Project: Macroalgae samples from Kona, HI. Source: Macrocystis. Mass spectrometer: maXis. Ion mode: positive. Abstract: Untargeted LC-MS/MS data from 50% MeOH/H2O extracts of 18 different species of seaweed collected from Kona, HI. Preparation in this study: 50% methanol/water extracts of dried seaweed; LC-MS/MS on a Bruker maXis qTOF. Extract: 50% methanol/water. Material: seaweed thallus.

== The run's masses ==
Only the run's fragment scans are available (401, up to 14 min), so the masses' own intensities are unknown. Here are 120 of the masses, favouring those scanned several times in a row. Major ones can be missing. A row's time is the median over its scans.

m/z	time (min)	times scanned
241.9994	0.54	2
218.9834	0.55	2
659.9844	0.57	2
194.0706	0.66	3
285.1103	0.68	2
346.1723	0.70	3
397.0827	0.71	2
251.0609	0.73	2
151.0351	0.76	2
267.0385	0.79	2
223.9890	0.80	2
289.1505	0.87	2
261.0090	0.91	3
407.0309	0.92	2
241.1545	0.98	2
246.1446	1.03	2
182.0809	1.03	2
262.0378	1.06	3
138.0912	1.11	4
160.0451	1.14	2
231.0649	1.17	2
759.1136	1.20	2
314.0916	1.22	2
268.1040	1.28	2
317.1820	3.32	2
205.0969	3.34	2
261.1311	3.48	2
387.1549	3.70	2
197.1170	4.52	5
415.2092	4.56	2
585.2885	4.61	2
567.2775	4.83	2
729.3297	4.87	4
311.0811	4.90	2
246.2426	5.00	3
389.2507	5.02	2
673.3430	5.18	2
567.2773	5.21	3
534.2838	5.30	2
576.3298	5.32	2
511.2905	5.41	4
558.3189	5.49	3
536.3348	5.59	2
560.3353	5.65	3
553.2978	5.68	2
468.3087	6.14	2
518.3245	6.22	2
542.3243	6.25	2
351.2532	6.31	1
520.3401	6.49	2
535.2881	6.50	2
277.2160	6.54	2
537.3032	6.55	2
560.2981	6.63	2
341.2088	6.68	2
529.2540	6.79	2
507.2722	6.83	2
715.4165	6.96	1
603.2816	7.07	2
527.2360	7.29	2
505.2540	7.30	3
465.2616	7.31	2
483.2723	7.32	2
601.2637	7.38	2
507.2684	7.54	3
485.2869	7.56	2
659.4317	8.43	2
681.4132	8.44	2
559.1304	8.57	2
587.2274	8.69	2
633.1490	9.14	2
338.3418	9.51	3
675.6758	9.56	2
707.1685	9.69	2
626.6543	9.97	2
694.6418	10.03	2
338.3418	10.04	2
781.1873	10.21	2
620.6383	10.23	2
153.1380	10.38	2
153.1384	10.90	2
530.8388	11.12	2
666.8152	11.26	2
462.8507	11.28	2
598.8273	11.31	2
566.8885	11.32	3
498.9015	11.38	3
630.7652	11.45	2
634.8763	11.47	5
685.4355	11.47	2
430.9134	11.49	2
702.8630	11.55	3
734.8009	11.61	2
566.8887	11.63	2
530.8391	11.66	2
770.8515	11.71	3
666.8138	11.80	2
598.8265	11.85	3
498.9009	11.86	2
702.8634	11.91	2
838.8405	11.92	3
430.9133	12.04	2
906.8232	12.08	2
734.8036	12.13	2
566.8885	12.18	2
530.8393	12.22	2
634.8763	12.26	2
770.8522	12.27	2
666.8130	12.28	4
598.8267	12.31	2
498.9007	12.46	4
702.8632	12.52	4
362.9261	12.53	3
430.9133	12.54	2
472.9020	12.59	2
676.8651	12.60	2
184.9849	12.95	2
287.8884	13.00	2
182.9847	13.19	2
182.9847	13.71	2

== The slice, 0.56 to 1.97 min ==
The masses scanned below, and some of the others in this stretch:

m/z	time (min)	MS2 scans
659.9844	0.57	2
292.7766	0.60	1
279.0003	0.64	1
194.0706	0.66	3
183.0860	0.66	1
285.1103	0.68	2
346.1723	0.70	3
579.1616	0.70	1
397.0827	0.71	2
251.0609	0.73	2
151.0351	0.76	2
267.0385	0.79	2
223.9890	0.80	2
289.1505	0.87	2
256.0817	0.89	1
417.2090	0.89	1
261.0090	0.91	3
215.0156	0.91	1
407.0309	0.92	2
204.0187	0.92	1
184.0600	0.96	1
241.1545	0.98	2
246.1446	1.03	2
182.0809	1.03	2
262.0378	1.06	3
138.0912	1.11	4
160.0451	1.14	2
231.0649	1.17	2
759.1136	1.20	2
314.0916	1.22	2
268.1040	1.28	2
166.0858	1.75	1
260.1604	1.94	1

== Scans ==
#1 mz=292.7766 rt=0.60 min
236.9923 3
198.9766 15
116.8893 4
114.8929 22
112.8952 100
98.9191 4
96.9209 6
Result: Reads as inorganic or metal-containing ion. (p = 0.65)

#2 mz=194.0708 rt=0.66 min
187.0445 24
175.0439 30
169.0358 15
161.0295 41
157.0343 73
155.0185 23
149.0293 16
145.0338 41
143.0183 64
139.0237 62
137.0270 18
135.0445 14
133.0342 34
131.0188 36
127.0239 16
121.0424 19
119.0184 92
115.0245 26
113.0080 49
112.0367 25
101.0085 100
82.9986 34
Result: No formula scored well. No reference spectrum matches.

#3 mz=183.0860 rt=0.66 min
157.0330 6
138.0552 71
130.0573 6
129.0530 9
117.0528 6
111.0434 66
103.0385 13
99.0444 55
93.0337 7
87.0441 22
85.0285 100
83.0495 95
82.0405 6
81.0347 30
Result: [M+H]+ of C6H14O6; a weak lead is Mannitol, OCC(O)C(O)C(O)C(O)CO or something close to it. (p = 0.69) Class: Organooxygen compounds.

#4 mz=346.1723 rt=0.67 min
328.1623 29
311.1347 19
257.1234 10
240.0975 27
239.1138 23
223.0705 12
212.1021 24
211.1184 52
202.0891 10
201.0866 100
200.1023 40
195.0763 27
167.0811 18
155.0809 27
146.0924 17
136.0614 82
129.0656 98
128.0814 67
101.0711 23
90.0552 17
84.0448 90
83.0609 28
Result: Losses from the precursor: H2O to 328.1623, H2O + NH3 to 311.1347. [M+H]+ of C13H23N5O6; a weak lead is Gln-Gln-Ala, CC(NC(=O)C(CCC(N)=O)NC(=O)C(N)CCC(N)=O)C(=O)O or something close to it. (p = 0.51). Class: Polypeptides.
Chance of each structure for C13H23N5O6 [M+H]+:
- 0.35 Gln-Gln-Ala, CC(NC(=O)C(CCC(N)=O)NC(=O)C(N)CCC(N)=O)C(=O)O
- 0.65 not listed

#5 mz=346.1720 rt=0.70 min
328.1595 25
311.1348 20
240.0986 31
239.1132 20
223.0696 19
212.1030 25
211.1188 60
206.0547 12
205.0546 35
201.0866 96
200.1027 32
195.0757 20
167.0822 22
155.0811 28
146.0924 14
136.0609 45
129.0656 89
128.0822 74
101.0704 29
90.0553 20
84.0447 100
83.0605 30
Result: Losses from the precursor: H2O + NH3 to 311.1348. [M+H]+ of C13H23N5O6; a weak lead is Gln-Gln-Ala, CC(NC(=O)C(CCC(N)=O)NC(=O)C(N)CCC(N)=O)C(=O)O or something close to it. (p = 0.51). Class: Polypeptides.
Chance of each structure for C13H23N5O6 [M+H]+:
- 0.35 Gln-Gln-Ala, CC(NC(=O)C(CCC(N)=O)NC(=O)C(N)CCC(N)=O)C(=O)O
- 0.65 not listed

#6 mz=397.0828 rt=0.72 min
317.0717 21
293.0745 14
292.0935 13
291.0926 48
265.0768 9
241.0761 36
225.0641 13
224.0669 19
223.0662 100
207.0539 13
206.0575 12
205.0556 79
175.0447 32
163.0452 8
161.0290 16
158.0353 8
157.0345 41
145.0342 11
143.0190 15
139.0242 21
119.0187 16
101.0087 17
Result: Tentative formulas, best first: C18H16F3N2O3S+ 0.53. The first would be C18H15F3N2O3S as [M+H]+. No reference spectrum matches.

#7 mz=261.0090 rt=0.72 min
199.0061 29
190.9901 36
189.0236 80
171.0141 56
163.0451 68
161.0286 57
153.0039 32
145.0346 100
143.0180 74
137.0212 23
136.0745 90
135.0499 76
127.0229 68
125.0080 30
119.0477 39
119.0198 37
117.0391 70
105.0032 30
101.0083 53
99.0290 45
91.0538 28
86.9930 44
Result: No formula scored well. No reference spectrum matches.

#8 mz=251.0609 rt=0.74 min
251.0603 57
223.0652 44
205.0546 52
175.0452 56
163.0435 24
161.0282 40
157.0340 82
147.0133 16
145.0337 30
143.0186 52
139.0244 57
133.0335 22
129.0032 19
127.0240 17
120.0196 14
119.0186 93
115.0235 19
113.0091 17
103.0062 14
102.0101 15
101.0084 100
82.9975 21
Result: Losses from the precursor: CO to 223.0652, CH2O2 to 205.0546, C5H8O4 to 119.0186. No formula scored well. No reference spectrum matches.

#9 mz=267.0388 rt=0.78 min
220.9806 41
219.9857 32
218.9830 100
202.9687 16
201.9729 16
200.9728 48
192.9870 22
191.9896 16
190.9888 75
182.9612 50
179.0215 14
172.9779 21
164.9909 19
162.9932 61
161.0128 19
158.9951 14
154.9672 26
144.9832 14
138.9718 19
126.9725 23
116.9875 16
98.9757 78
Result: Reads as inorganic or metal-containing ion. (p = 0.80)

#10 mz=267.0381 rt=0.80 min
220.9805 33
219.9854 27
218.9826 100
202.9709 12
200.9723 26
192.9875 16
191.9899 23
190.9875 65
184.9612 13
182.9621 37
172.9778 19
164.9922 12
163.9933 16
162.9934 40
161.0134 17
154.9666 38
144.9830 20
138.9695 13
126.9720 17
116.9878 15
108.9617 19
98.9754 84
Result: Reads as inorganic or metal-containing ion. (p = 0.80)

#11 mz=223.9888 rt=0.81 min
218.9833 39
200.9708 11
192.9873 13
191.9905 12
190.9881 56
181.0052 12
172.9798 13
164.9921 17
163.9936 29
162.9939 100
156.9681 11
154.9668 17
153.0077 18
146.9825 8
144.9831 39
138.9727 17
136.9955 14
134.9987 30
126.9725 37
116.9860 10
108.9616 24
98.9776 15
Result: Reads as inorganic or metal-containing ion. (p = 0.80)

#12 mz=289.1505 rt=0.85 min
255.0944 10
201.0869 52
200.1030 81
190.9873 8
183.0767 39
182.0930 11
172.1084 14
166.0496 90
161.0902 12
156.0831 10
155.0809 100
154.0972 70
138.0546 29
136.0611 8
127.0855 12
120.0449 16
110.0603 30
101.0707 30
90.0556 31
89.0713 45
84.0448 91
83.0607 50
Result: Likely formula C11H20N4O5 ([M+H]+, ion C11H21N4O5+). (p = 0.97)

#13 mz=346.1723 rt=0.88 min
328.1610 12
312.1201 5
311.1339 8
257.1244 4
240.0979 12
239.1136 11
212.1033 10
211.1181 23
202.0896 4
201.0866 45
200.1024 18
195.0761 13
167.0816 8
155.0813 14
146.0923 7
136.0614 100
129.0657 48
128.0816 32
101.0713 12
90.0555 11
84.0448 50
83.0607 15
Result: Losses from the precursor: H2O to 328.1610. [M+H]+ of C13H23N5O6; a weak lead is Gln-Gln-Ala, CC(NC(=O)C(CCC(N)=O)NC(=O)C(N)CCC(N)=O)C(=O)O or something close to it. (p = 0.51). Class: Polypeptides.
Chance of each structure for C13H23N5O6 [M+H]+:
- 0.35 Gln-Gln-Ala, CC(NC(=O)C(CCC(N)=O)NC(=O)C(N)CCC(N)=O)C(=O)O
- 0.65 not listed

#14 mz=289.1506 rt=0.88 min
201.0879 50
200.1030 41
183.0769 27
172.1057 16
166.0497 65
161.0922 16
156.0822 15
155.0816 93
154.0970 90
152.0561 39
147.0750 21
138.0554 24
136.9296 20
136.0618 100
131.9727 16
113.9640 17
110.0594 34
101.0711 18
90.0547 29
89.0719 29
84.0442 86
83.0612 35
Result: Likely formula C11H20N4O5 ([M+H]+, ion C11H21N4O5+). (p = 0.94)

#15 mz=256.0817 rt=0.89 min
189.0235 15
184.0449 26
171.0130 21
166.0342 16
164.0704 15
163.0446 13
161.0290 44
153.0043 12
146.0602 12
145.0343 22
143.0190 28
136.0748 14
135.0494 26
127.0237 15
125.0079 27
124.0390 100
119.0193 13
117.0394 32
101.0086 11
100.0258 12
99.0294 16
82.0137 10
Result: Losses from the precursor: C5H8O4 to 124.0390. Likely formula C11H13NO6 ([M+H]+, ion C11H14NO6+).

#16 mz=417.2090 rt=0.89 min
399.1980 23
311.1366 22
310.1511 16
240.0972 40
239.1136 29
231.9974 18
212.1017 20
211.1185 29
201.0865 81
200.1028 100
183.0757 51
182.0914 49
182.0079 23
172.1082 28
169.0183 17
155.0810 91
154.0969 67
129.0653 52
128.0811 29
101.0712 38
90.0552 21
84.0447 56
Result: Losses from the precursor: H2O to 399.1980. Ion formula probably C16H29N6O7+. (p = 0.56)

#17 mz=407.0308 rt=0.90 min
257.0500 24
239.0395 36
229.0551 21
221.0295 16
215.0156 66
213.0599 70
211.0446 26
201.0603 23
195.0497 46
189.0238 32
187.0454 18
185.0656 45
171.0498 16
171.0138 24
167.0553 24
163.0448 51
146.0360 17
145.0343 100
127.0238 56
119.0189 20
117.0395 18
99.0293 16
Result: Formula C18H9F3N2O4S ([M+H]+), rings plus double bonds: 14. No structure assigned.

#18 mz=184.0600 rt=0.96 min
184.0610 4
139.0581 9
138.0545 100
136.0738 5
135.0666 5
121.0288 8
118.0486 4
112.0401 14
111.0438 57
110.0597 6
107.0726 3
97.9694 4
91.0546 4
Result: Likely formula C8H9NO4 ([M+H]+, ion C8H10NO4+). (p = 0.98).
Chance of each structure for C8H9NO4 [M+H]+:
- 0.34 Dihydroxyphenylglycine, NC(C(=O)O)c1cc(O)cc(O)c1
- 0.05 2-(4-hydroxy-3-methyl-6-oxo-1H-pyridin-2-yl)acetic acid, Cc1c(O)cc(O)nc1CC(=O)O
- 0.61 not listed

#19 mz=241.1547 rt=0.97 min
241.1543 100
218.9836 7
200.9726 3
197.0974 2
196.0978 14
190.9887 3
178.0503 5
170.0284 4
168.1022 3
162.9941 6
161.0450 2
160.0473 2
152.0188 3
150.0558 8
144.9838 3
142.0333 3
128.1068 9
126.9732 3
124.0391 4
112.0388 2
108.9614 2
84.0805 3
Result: Losses from the precursor: C2H7N to 196.0978. Ion formula probably C12H21N2O3+.

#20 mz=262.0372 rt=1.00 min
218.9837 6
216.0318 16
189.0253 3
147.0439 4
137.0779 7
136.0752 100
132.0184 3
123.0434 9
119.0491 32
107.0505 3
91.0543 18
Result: Losses from the precursor: CH2O2 to 216.0318. Tentatively tyrosine O-sulfate, NC(Cc1ccc(OS(=O)(=O)O)cc1)C(=O)O (C9H11NO6S, [M+H]+). (p = 0.66). Class: Carboxylic acids and derivatives.
Chance of each structure for C9H11NO6S [M+H]+:
- 0.66 tyrosine O-sulfate, NC(Cc1ccc(OS(=O)(=O)O)cc1)C(=O)O
- 0.34 not listed

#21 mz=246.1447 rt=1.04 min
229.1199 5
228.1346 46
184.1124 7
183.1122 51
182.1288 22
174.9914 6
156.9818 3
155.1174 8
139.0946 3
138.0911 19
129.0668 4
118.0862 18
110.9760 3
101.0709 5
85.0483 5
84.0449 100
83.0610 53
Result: Likely formula C10H19N3O4 ([M+H]+, ion C10H20N3O4+). (p = 0.95). Class: Carboxylic acids and derivatives.
Chance of each structure for C10H19N3O4 [M+H]+:
- 0.45 Glutaminyl-Valine, CC(C)C(NC(=O)C(N)CCC(N)=O)C(=O)O
- 0.55 not listed

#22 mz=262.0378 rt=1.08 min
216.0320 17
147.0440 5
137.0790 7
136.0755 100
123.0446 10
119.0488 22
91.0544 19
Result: Losses from the precursor: CH2O2 to 216.0320. [M+H]+ of C9H11NO6S, probably tyrosine O-sulfate, NC(Cc1ccc(OS(=O)(=O)O)cc1)C(=O)O. (p = 0.75). Class: Carboxylic acids and derivatives.
Chance of each structure for C9H11NO6S [M+H]+:
- 0.75 tyrosine O-sulfate, NC(Cc1ccc(OS(=O)(=O)O)cc1)C(=O)O
- 0.25 not listed

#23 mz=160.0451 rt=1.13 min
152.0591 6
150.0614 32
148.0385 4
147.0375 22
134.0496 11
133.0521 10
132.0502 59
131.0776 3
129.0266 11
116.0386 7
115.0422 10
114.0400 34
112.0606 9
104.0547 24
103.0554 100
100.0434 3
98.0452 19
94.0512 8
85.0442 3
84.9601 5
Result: Losses from the precursor: CO to 132.0502, CH2O2 to 114.0400. No formula scored well. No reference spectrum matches.

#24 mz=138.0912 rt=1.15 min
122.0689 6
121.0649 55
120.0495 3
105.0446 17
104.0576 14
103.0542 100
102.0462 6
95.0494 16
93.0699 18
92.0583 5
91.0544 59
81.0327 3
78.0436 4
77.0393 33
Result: Tyramine, C8H11NO, [M+H]+, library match (level 2). SMILES NCCc1ccc(O)cc1. (Benzenoids > Benzene and substituted derivatives)

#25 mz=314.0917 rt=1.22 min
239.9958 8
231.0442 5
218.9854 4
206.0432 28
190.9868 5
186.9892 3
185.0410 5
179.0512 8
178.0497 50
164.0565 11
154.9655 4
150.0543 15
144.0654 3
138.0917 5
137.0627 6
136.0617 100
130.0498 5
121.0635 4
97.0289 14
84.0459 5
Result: [M+H]+ of C11H15N5O4S; a weak lead is 5'-Deoxy-5'-(methylsulfinyl)adenosine, C[S+]([O-])CC1OC(n2cnc3c(N)ncnc32)C(O)C1O or something close to it. (p = 0.59).
Chance of each structure for C11H15N5O4S [M+H]+:
- 0.21 5'-Deoxy-5'-(methylsulfinyl)adenosine, C[S+]([O-])CC1OC(n2cnc3c(N)ncnc32)C(O)C1O
- 0.79 not listed

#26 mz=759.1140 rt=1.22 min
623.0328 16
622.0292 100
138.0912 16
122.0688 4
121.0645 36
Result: Low-mass fragments fit 138.0912 C8H12NO+, 121.0645 C8H9O+. No formula scored well. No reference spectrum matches.

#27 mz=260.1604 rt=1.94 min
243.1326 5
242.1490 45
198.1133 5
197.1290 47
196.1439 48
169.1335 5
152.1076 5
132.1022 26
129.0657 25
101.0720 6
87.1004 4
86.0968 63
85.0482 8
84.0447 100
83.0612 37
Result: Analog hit: gamma-Glutamylleucine | CC(C)CC(NC(=O)CCC(N)C(=O)O)C(=O)O | [M+H]+ | delta -0.9840 | +HN -O. Likely C11H21N3O4, observed as [M+H]+. The link is tentative.

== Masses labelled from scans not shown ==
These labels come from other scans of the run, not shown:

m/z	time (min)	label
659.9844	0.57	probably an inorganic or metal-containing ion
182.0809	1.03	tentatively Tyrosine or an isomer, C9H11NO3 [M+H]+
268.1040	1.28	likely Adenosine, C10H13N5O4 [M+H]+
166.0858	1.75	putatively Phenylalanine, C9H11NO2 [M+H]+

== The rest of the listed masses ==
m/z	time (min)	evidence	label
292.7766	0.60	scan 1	probably an inorganic or metal-containing ion
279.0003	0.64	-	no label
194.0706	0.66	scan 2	no label
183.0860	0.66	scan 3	tentatively Mannitol or an isomer, C6H14O6 [M+H]+
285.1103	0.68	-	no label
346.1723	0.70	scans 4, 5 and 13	tentatively Gln-Gln-Ala or an isomer, C13H23N5O6 [M+H]+
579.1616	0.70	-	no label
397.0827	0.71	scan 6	no label
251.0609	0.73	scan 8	no label
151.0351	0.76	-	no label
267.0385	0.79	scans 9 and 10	probably an inorganic or metal-containing ion
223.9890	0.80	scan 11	probably an inorganic or metal-containing ion
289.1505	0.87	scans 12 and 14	probably C11H20N4O5 [M+H]+
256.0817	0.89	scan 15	probably C11H13NO6 [M+H]+
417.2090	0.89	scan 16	tentatively C16H29N6O7+
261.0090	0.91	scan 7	no label
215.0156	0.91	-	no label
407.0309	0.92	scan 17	probably C18H9F3N2O4S [M+H]+
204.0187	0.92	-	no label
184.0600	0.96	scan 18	probably C8H9NO4 [M+H]+
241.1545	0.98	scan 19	tentatively C12H21N2O3+
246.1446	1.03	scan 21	probably C10H19N3O4 [M+H]+
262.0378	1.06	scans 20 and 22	likely tyrosine O-sulfate, C9H11NO6S [M+H]+
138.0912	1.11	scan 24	putatively Tyramine, C8H11NO [M+H]+
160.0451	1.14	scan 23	no label
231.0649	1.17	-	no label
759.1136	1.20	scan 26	no label
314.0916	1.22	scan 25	tentatively 5'-Deoxy-5'-(methylsulfinyl)adenosine or an isomer, C11H15N5O4S [M+H]+
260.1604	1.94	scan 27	probably C11H21N3O4 [M+H]+